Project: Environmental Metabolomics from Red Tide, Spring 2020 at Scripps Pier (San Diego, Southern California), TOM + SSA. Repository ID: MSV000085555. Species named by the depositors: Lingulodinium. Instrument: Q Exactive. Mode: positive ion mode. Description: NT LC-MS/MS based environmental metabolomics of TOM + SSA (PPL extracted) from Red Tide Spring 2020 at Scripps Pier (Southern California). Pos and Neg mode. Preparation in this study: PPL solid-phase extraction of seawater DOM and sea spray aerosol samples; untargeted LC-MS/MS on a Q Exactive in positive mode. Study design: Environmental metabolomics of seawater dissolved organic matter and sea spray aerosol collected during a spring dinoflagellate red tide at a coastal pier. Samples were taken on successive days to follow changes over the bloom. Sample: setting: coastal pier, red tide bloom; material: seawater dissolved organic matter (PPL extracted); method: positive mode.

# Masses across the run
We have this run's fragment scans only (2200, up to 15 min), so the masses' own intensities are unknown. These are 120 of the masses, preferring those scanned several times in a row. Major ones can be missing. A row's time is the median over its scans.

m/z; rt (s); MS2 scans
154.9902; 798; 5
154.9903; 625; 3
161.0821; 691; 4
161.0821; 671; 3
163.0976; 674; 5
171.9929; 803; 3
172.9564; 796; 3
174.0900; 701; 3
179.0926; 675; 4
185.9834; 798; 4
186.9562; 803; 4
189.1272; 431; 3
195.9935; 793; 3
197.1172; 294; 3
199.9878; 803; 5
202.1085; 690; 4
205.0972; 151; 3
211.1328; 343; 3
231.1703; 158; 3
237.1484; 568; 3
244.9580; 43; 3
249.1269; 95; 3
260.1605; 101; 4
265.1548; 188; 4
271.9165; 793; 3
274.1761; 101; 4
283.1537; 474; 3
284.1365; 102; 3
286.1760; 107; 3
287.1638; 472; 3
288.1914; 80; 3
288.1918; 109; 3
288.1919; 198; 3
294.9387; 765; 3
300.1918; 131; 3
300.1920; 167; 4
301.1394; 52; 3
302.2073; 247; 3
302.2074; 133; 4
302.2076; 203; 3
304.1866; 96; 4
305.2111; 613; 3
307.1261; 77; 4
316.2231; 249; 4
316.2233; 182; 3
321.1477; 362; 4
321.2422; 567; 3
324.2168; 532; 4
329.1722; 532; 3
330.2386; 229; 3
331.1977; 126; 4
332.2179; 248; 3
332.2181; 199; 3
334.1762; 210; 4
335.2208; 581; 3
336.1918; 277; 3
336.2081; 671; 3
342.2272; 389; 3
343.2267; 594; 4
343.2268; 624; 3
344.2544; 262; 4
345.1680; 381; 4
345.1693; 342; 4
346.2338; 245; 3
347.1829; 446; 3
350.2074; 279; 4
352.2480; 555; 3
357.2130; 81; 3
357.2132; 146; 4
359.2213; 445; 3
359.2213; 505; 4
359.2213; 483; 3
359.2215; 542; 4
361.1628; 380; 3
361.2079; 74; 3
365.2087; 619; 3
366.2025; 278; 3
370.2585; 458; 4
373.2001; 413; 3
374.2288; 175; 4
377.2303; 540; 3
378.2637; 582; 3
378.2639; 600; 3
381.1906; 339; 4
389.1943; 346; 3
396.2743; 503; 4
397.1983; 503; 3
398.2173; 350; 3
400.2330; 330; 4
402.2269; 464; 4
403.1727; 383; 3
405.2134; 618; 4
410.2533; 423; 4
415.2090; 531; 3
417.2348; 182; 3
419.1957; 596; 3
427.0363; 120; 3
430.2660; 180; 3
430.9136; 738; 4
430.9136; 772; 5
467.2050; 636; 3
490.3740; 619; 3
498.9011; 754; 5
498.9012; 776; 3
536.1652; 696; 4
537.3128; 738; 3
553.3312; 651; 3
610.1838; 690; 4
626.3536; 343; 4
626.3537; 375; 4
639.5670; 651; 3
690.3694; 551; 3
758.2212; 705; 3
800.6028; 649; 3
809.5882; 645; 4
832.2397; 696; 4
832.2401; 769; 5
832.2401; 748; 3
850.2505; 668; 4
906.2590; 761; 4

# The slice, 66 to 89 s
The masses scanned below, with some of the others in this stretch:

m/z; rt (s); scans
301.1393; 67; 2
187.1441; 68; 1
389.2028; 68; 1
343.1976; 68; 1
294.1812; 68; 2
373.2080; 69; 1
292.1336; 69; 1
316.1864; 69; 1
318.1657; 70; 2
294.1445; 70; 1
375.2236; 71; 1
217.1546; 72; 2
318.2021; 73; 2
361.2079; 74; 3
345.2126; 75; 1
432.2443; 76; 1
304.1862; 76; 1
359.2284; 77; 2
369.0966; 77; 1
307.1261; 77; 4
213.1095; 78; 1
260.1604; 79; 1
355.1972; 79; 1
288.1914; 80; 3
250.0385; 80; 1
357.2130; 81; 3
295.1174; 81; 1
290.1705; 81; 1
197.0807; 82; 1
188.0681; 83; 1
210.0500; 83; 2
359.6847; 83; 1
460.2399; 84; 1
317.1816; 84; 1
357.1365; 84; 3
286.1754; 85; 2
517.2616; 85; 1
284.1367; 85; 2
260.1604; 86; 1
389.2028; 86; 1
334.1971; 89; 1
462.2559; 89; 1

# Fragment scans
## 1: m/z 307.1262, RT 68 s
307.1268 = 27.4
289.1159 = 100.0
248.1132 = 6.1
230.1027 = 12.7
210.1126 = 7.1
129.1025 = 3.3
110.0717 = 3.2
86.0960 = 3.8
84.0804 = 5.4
C13H20N2NaO5+; most likely C13H20N2O5 as [M+Na]+. No structure assigned. Estimated probability 0.75.
Chance of each structure for C13H20N2O5 [M+Na]+:
- Palythene, CC=CNC1=C(OC)C(=NCC(=O)O)CC(O)(CO)C1: 0.19
- COC1=C(NCC(=O)O)CCCCCC1=NCC(=O)O: 0.05
- other: 0.76
Peak assignments:
- m/z 307.1268 C13H20N2NaO5+ (precursor)
- m/z 289.1159 C13H18N2NaO4+
- m/z 230.1027 C10H16NO5+
- m/z 210.1126 C11H16NO3+
- m/z 84.0804 C5H10N+

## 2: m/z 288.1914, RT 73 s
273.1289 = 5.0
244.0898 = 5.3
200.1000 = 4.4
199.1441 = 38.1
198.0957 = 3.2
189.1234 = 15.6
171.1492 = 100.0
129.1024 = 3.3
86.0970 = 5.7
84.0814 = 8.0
C13H26N3O4+; most likely C13H25N3O4 as [M+H]+. No structure assigned. Estimated probability 0.98.
Peak assignments:
- m/z 199.1441 C10H19N2O2+
- m/z 189.1234 C8H17N2O3+
- m/z 171.1492 C9H19N2O+
- m/z 86.0970 C5H12N+
- m/z 84.0814 C5H10N+

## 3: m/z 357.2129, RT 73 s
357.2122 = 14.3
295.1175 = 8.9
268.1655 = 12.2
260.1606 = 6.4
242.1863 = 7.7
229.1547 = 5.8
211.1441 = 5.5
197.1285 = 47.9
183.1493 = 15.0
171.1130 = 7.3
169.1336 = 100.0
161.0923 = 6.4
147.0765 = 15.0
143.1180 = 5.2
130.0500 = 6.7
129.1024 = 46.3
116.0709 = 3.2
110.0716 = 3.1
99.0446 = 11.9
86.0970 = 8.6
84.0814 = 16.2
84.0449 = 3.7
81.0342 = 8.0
C16H29N4O5+; most likely C16H28N4O5 as [M+H]+. No structure assigned. Estimated probability 0.91.
Peak assignments:
- m/z 357.2122 C16H29N4O5+ (precursor)
- m/z 268.1655 C13H22N3O3+
- m/z 260.1606 C11H22N3O4+
- m/z 242.1863 C12H24N3O2+
- m/z 229.1547 C11H21N2O3+
- m/z 211.1441 C11H19N2O2+
- m/z 197.1285 C10H17N2O2+
- m/z 183.1493 C10H19N2O+
- m/z 171.1130 C8H15N2O2+
- m/z 169.1336 C9H17N2O+
- m/z 161.0923 C6H13N2O3+
- m/z 147.0765 C5H11N2O3+
- m/z 143.1180 C7H15N2O+
- m/z 130.0500 C5H8NO3+
- m/z 129.1024 C6H13N2O+
- m/z 99.0446 C5H7O2+
- m/z 86.0970 C5H12N+
- m/z 84.0814 C5H10N+
- m/z 81.0342 C5H5O+

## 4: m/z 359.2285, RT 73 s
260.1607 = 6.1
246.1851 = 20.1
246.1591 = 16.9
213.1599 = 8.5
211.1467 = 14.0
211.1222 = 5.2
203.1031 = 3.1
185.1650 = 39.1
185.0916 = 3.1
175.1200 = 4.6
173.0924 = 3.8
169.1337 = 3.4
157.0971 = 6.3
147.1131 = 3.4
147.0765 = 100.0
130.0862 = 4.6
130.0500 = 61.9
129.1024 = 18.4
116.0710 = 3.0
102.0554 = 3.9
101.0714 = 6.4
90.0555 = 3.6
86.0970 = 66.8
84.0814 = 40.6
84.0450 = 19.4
C16H31N4O5+; most likely C16H30N4O5 as [M+H]+. No structure assigned. Estimated probability 0.96. Class: Polypeptides.
Peak assignments:
- m/z 260.1607 C11H22N3O4+
- m/z 246.1851 C14H22N4+•
- m/z 213.1599 C11H21N2O2+
- m/z 185.1650 C10H21N2O+
- m/z 175.1200 C6H15N4O2+
- m/z 157.0971 C7H13N2O2+
- m/z 147.0765 C5H11N2O3+
- m/z 130.0862 C6H12NO2+
- m/z 130.0500 C5H8NO3+
- m/z 129.1024 C6H13N2O+
- m/z 101.0714 C4H9N2O+
- m/z 86.0970 C5H12N+
- m/z 84.0814 C5H10N+
- m/z 84.0450 C4H6NO+

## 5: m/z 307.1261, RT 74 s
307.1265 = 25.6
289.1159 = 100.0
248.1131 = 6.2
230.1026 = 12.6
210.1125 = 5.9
C13H20N2NaO5+; most likely C13H20N2O5 as [M+Na]+. No structure assigned. Estimated probability 0.76.
Chance of each structure for C13H20N2O5 [M+Na]+:
- Palythene, CC=CNC1=C(OC)C(=NCC(=O)O)CC(O)(CO)C1: 0.19
- COC1=C(NCC(=O)O)CCCCCC1=NCC(=O)O: 0.05
- other: 0.76
Peak assignments:
- m/z 307.1265 C13H20N2NaO5+ (precursor)
- m/z 289.1159 C13H18N2NaO4+
- m/z 230.1026 C10H16NO5+
- m/z 210.1125 C11H16NO3+

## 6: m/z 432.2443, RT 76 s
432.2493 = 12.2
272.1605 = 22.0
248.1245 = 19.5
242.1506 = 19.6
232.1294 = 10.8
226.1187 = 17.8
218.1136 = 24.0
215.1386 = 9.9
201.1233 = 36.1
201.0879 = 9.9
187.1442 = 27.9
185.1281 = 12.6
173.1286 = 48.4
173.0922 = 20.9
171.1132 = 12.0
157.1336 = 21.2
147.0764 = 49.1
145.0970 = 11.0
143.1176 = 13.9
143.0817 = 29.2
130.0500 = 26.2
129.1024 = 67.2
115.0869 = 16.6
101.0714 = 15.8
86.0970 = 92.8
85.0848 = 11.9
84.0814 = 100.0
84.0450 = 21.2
Tentative composition C18H34N5O7+. Estimated probability 0.65.
Peak assignments:
- m/z 432.2493 C18H34N5O7+ (precursor)
- m/z 272.1605 C12H22N3O4+
- m/z 248.1245 C9H18N3O5+
- m/z 242.1506 C11H20N3O3+
- m/z 232.1294 C9H18N3O4+
- m/z 226.1187 C10H16N3O3+
- m/z 218.1136 C8H16N3O4+
- m/z 215.1386 C10H19N2O3+
- m/z 201.1233 C9H17N2O3+
- m/z 201.0879 C8H13N2O4+
- m/z 187.1442 C9H19N2O2+
- m/z 185.1281 C9H17N2O2+
- m/z 173.1286 C8H17N2O2+
- m/z 173.0922 C7H13N2O3+
- m/z 171.1132 C8H15N2O2+
- m/z 157.1336 C8H17N2O+
- m/z 147.0764 C5H11N2O3+
- m/z 145.0970 C6H13N2O2+
- m/z 143.1176 C7H15N2O+
- m/z 143.0817 C6H11N2O2+
- m/z 130.0500 C5H8NO3+
- m/z 129.1024 C6H13N2O+
- m/z 115.0869 C5H11N2O+
- m/z 101.0714 C4H9N2O+
- m/z 86.0970 C5H12N+
- m/z 84.0814 C5H10N+
- m/z 84.0450 C4H6NO+

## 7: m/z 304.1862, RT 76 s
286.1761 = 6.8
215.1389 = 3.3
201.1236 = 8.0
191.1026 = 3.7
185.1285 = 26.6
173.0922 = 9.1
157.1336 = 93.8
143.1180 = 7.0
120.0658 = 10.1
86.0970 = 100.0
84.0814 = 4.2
C13H26N3O5+; most likely C13H25N3O5 as [M+H]+. No structure assigned. Estimated probability 1.00.
Peak assignments:
- m/z 286.1761 C13H24N3O4+
- m/z 201.1236 C9H17N2O3+
- m/z 185.1285 C9H17N2O2+
- m/z 173.0922 C7H13N2O3+
- m/z 157.1336 C8H17N2O+
- m/z 143.1180 C7H15N2O+
- m/z 120.0658 C4H10NO3+
- m/z 86.0970 C5H12N+
- m/z 84.0814 C5H10N+

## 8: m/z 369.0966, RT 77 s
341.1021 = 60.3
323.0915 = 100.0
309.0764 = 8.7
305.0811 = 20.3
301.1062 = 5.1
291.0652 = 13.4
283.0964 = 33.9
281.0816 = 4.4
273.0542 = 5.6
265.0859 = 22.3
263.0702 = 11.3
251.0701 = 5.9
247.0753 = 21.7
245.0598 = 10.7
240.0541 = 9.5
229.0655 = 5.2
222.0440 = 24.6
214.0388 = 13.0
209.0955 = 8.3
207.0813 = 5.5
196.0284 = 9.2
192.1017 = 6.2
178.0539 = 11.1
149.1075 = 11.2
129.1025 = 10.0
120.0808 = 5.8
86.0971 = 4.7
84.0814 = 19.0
Neutral losses: CO to 341.1021, CH2O2 to 323.0915, CH2O2 + H2O to 305.0811, C3H2O3 to 283.0964. Tentative formulas, best first: C12H21N2O9S+ 0.57. Top candidate: [M+H]+ of C12H20N2O9S. Under C12H21N2O9S+: fragments: 341.1021 C11H21N2O8S+, 323.0915 C11H19N2O7S+, 309.0764 C10H17N2O7S+, 305.0811 C11H17N2O6S+, 291.0652 C10H15N2O6S+, 283.0964 C9H19N2O6S+, 273.0542 C10H13N2O5S+, 265.0859 C9H17N2O5S+, 263.0702 C9H15N2O5S+, 251.0701 C8H15N2O5S+, 247.0753 C9H15N2O4S+, 245.0598 C9H13N2O4S+, 240.0541 C7H14NO6S+, 222.0440 C7H12NO5S+, 214.0388 C5H12NO6S+, 209.0955 C7H17N2O3S+, 196.0284 C5H10NO5S+, 192.1017 C11H14NO2+, 178.0539 C6H12NO3S+, 149.1075 C9H13N2+, 129.1025 C6H13N2O+, 120.0808 C8H10N+, 86.0971 C5H12N+, 84.0814 C5H10N+. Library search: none.

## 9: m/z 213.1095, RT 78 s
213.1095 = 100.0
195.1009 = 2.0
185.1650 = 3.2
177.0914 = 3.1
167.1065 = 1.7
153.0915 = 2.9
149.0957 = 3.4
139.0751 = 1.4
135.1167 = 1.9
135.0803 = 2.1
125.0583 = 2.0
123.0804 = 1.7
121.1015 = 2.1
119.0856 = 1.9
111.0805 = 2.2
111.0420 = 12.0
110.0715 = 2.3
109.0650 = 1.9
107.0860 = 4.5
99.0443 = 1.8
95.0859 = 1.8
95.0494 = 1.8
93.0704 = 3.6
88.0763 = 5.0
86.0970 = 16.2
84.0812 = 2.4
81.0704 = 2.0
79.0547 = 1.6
Fragments with one fitting formula: 110.0715 C5H8N3+. No formula scored well. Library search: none.

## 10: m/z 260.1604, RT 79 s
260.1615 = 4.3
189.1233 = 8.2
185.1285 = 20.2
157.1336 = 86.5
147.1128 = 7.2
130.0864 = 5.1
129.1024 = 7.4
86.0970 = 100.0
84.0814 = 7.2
C11H22N3O4+; most likely C11H21N3O4 as [M+H]+. No structure assigned. Estimated probability 0.91.
Peak assignments:
- m/z 260.1615 C11H22N3O4+ (precursor)
- m/z 189.1233 C8H17N2O3+
- m/z 185.1285 C9H17N2O2+
- m/z 157.1336 C8H17N2O+
- m/z 147.1128 C6H15N2O2+
- m/z 130.0864 C6H12NO2+
- m/z 129.1024 C6H13N2O+
- m/z 86.0970 C5H12N+
- m/z 84.0814 C5H10N+

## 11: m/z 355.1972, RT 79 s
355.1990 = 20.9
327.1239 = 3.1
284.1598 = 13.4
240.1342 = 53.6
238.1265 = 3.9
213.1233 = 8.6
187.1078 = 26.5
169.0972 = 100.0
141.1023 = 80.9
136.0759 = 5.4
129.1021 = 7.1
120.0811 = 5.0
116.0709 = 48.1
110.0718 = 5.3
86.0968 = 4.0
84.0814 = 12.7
Tentatively CC(N)C(=O)N1CCCC1C(=O)NC(C)C(=O)N1CCCC1C(=O)O or a related isomer (C16H26N4O5, [M+H]+). Estimated probability 0.50. Class: Polypeptides.
Peak assignments:
- m/z 355.1990 C16H27N4O5+ (precursor)
- m/z 240.1342 C11H18N3O3+
- m/z 213.1233 C10H17N2O3+
- m/z 187.1078 C8H15N2O3+
- m/z 169.0972 C8H13N2O2+
- m/z 141.1023 C7H13N2O+
- m/z 136.0759 C8H10NO+
- m/z 129.1021 C6H13N2O+
- m/z 120.0811 C8H10N+
- m/z 116.0709 C5H10NO2+
- m/z 110.0718 C5H8N3+
- m/z 84.0814 C5H10N+

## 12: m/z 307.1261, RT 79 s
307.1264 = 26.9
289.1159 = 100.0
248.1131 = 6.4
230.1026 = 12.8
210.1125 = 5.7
C13H20N2NaO5+; most likely C13H20N2O5 as [M+Na]+. No structure assigned. Estimated probability 0.76.
Chance of each structure for C13H20N2O5 [M+Na]+:
- Palythene, CC=CNC1=C(OC)C(=NCC(=O)O)CC(O)(CO)C1: 0.19
- COC1=C(NCC(=O)O)CCCCCC1=NCC(=O)O: 0.05
- other: 0.76
Peak assignments:
- m/z 307.1264 C13H20N2NaO5+ (precursor)
- m/z 289.1159 C13H18N2NaO4+
- m/z 230.1026 C10H16NO5+
- m/z 210.1125 C11H16NO3+

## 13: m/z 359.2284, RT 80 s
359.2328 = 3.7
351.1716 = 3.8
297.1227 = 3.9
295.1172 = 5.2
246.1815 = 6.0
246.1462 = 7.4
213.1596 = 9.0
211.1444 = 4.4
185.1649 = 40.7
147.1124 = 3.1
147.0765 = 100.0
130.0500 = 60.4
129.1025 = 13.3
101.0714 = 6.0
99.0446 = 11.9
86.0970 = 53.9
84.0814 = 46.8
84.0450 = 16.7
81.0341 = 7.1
C16H31N4O5+; most likely C16H30N4O5 as [M+H]+. No structure assigned. Estimated probability 0.96. Class: Polypeptides.
Peak assignments:
- m/z 359.2328 C16H31N4O5+ (precursor)
- m/z 246.1815 C11H24N3O3+
- m/z 213.1596 C11H21N2O2+
- m/z 211.1444 C11H19N2O2+
- m/z 185.1649 C10H21N2O+
- m/z 147.0765 C5H11N2O3+
- m/z 130.0500 C5H8NO3+
- m/z 129.1025 C6H13N2O+
- m/z 101.0714 C4H9N2O+
- m/z 99.0446 C5H7O2+
- m/z 86.0970 C5H12N+
- m/z 84.0814 C5H10N+
- m/z 84.0450 C4H6NO+
- m/z 81.0341 C5H5O+

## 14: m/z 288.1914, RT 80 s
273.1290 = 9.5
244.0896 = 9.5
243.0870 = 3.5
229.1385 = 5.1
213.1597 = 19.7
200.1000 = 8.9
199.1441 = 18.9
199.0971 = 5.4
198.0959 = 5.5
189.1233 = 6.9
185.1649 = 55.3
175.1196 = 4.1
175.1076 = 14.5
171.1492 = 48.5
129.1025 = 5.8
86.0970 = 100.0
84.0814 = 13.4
C13H26N3O4+; most likely C13H25N3O4 as [M+H]+. No structure assigned. Estimated probability 0.98. Class: Polypeptides.
Peak assignments:
- m/z 213.1597 C11H21N2O2+
- m/z 199.1441 C10H19N2O2+
- m/z 199.0971 C10H15O4+
- m/z 189.1233 C8H17N2O3+
- m/z 185.1649 C10H21N2O+
- m/z 175.1076 C7H15N2O3+
- m/z 171.1492 C9H19N2O+
- m/z 129.1025 C6H13N2O+
- m/z 86.0970 C5H12N+
- m/z 84.0814 C5H10N+

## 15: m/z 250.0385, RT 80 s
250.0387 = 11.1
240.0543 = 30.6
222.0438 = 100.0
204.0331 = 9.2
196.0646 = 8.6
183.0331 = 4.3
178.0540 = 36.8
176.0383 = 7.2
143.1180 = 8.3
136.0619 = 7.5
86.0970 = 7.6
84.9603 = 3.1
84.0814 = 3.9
Probably not a sample metabolite as such: calcium adduct ion, CaC10H12NO4+. Estimated probability 0.76.

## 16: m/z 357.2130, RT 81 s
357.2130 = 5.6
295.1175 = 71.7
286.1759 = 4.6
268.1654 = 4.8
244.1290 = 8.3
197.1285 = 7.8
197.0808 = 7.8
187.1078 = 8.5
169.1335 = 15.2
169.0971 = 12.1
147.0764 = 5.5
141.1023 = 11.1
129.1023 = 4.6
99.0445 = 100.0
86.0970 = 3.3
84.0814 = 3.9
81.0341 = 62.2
C16H29N4O5+; most likely C16H28N4O5 as [M+H]+. No structure assigned. Estimated probability 0.93. Class: Polypeptides.
Peak assignments:
- m/z 357.2130 C16H29N4O5+ (precursor)
- m/z 286.1759 C13H24N3O4+
- m/z 268.1654 C13H22N3O3+
- m/z 244.1290 C10H18N3O4+
- m/z 197.1285 C10H17N2O2+
- m/z 197.0808 C10H13O4+
- m/z 187.1078 C8H15N2O3+
- m/z 169.1335 C9H17N2O+
- m/z 169.0971 C8H13N2O2+
- m/z 147.0764 C5H11N2O3+
- m/z 141.1023 C7H13N2O+
- m/z 129.1023 C6H13N2O+
- m/z 99.0445 C5H7O2+
- m/z 81.0341 C5H5O+

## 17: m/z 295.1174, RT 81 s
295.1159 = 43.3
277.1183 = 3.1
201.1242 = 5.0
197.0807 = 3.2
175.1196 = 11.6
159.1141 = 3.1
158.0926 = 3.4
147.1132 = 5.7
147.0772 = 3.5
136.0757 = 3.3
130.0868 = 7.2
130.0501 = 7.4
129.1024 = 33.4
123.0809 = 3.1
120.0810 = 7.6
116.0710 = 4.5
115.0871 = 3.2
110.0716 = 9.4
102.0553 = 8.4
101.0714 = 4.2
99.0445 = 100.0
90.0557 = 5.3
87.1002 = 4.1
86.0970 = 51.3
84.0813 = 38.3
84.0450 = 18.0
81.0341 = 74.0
Fragments with one fitting formula: 147.1132 C6H15N2O2+, 130.0868 C6H12NO2+, 130.0501 C5H8NO3+, 129.1024 C6H13N2O+, 120.0810 C8H10N+, 110.0716 C5H8N3+, 102.0553 C4H8NO2+, 99.0445 C5H7O2+, 86.0970 C5H12N+, 84.0813 C5H10N+. Commonly read as 86.0970 (leucine or isoleucine immonium), 84.0813 (lysine or pipecolate immonium), though other structures fit. No formula scored well. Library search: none.

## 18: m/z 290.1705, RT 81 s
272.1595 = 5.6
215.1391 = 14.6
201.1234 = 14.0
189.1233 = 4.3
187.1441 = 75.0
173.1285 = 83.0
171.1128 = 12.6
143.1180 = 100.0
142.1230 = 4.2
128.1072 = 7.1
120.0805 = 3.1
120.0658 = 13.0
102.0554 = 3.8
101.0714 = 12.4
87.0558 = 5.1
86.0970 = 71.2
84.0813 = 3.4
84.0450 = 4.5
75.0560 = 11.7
C12H24N3O5+; most likely C12H23N3O5 as [M+H]+. No structure assigned. Estimated probability 0.99.
Peak assignments:
- m/z 215.1391 C10H19N2O3+
- m/z 201.1234 C9H17N2O3+
- m/z 189.1233 C8H17N2O3+
- m/z 187.1441 C9H19N2O2+
- m/z 173.1285 C8H17N2O2+
- m/z 171.1128 C8H15N2O2+
- m/z 143.1180 C7H15N2O+
- m/z 142.1230 C8H16NO+
- m/z 128.1072 C7H14NO+
- m/z 120.0658 C4H10NO3+
- m/z 101.0714 C4H9N2O+
- m/z 87.0558 C3H7N2O+
- m/z 86.0970 C5H12N+
- m/z 84.0450 C4H6NO+
- m/z 75.0560 C2H7N2O+

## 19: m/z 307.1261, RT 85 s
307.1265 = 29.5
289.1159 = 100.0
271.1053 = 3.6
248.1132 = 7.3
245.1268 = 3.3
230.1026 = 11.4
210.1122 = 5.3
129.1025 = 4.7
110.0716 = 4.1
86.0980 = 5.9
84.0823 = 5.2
C13H20N2NaO5+; most likely C13H20N2O5 as [M+Na]+. No structure assigned. Estimated probability 0.74.
Chance of each structure for C13H20N2O5 [M+Na]+:
- Palythene, CC=CNC1=C(OC)C(=NCC(=O)O)CC(O)(CO)C1: 0.19
- COC1=C(NCC(=O)O)CCCCCC1=NCC(=O)O: 0.05
- other: 0.76
Peak assignments:
- m/z 307.1265 C13H20N2NaO5+ (precursor)
- m/z 289.1159 C13H18N2NaO4+
- m/z 230.1026 C10H16NO5+
- m/z 210.1122 C11H16NO3+
- m/z 129.1025 C6H13N2O+

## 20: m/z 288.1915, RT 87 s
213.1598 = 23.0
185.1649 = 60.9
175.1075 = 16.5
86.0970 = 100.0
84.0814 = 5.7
C13H26N3O4+; most likely C13H25N3O4 as [M+H]+. No structure assigned. Estimated probability 1.00. Class: Polypeptides.
Peak assignments:
- m/z 213.1598 C11H21N2O2+
- m/z 185.1649 C10H21N2O+
- m/z 175.1075 C7H15N2O3+
- m/z 86.0970 C5H12N+
- m/z 84.0814 C5H10N+

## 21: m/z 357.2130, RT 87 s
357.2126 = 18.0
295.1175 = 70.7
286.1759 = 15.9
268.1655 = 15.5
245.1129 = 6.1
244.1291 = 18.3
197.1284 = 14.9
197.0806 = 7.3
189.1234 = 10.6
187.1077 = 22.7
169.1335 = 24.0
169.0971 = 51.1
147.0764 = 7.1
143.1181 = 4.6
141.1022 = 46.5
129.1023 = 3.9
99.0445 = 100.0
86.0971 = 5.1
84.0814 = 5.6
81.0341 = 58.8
C16H29N4O5+; most likely C16H28N4O5 as [M+H]+. No structure assigned. Estimated probability 0.93. Class: Polypeptides.
Peak assignments:
- m/z 357.2126 C16H29N4O5+ (precursor)
- m/z 286.1759 C13H24N3O4+
- m/z 268.1655 C13H22N3O3+
- m/z 245.1129 C10H17N2O5+
- m/z 244.1291 C10H18N3O4+
- m/z 197.1284 C10H17N2O2+
- m/z 197.0806 C10H13O4+
- m/z 189.1234 C8H17N2O3+
- m/z 187.1077 C8H15N2O3+
- m/z 169.1335 C9H17N2O+
- m/z 169.0971 C8H13N2O2+
- m/z 147.0764 C5H11N2O3+
- m/z 143.1181 C7H15N2O+
- m/z 141.1022 C7H13N2O+
- m/z 99.0445 C5H7O2+
- m/z 86.0971 C5H12N+
- m/z 84.0814 C5H10N+
- m/z 81.0341 C5H5O+

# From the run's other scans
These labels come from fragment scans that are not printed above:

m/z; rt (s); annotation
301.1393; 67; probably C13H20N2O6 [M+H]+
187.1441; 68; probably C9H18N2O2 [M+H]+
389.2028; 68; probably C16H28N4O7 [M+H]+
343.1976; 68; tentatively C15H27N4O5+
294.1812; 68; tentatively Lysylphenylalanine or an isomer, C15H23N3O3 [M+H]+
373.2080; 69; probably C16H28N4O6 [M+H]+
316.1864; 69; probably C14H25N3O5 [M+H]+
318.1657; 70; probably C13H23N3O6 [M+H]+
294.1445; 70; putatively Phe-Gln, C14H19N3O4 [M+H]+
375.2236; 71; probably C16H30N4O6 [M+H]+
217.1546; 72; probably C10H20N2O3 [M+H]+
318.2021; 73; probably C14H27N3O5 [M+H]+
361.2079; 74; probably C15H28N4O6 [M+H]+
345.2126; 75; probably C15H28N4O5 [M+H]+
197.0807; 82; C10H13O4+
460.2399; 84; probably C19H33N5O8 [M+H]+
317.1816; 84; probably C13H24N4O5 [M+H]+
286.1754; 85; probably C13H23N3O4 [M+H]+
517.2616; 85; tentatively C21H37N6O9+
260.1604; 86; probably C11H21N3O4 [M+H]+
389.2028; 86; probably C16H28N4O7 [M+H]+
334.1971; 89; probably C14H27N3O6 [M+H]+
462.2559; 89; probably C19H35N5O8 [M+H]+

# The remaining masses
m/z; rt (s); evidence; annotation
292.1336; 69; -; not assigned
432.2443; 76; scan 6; tentatively C18H34N5O7+
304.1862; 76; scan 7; probably C13H25N3O5 [M+H]+
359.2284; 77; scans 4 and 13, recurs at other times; probably C16H30N4O5 [M+H]+ (perhaps background, or a peak's tail)
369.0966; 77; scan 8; not assigned
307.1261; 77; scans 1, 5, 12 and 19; probably C13H20N2O5 [M+Na]+
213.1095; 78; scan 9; not assigned
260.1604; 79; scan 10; probably C11H21N3O4 [M+H]+
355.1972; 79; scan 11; tentatively CC(N)C(=O)N1CCCC1C(=O)NC(C)C(=O)N1CCCC1C(=O)O or an isomer, C16H26N4O5 [M+H]+
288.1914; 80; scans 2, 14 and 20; probably C13H25N3O4 [M+H]+
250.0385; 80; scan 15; probably a calcium adduct ion
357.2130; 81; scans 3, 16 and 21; probably C16H28N4O5 [M+H]+
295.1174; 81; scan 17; not assigned
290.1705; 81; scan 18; probably C12H23N3O5 [M+H]+
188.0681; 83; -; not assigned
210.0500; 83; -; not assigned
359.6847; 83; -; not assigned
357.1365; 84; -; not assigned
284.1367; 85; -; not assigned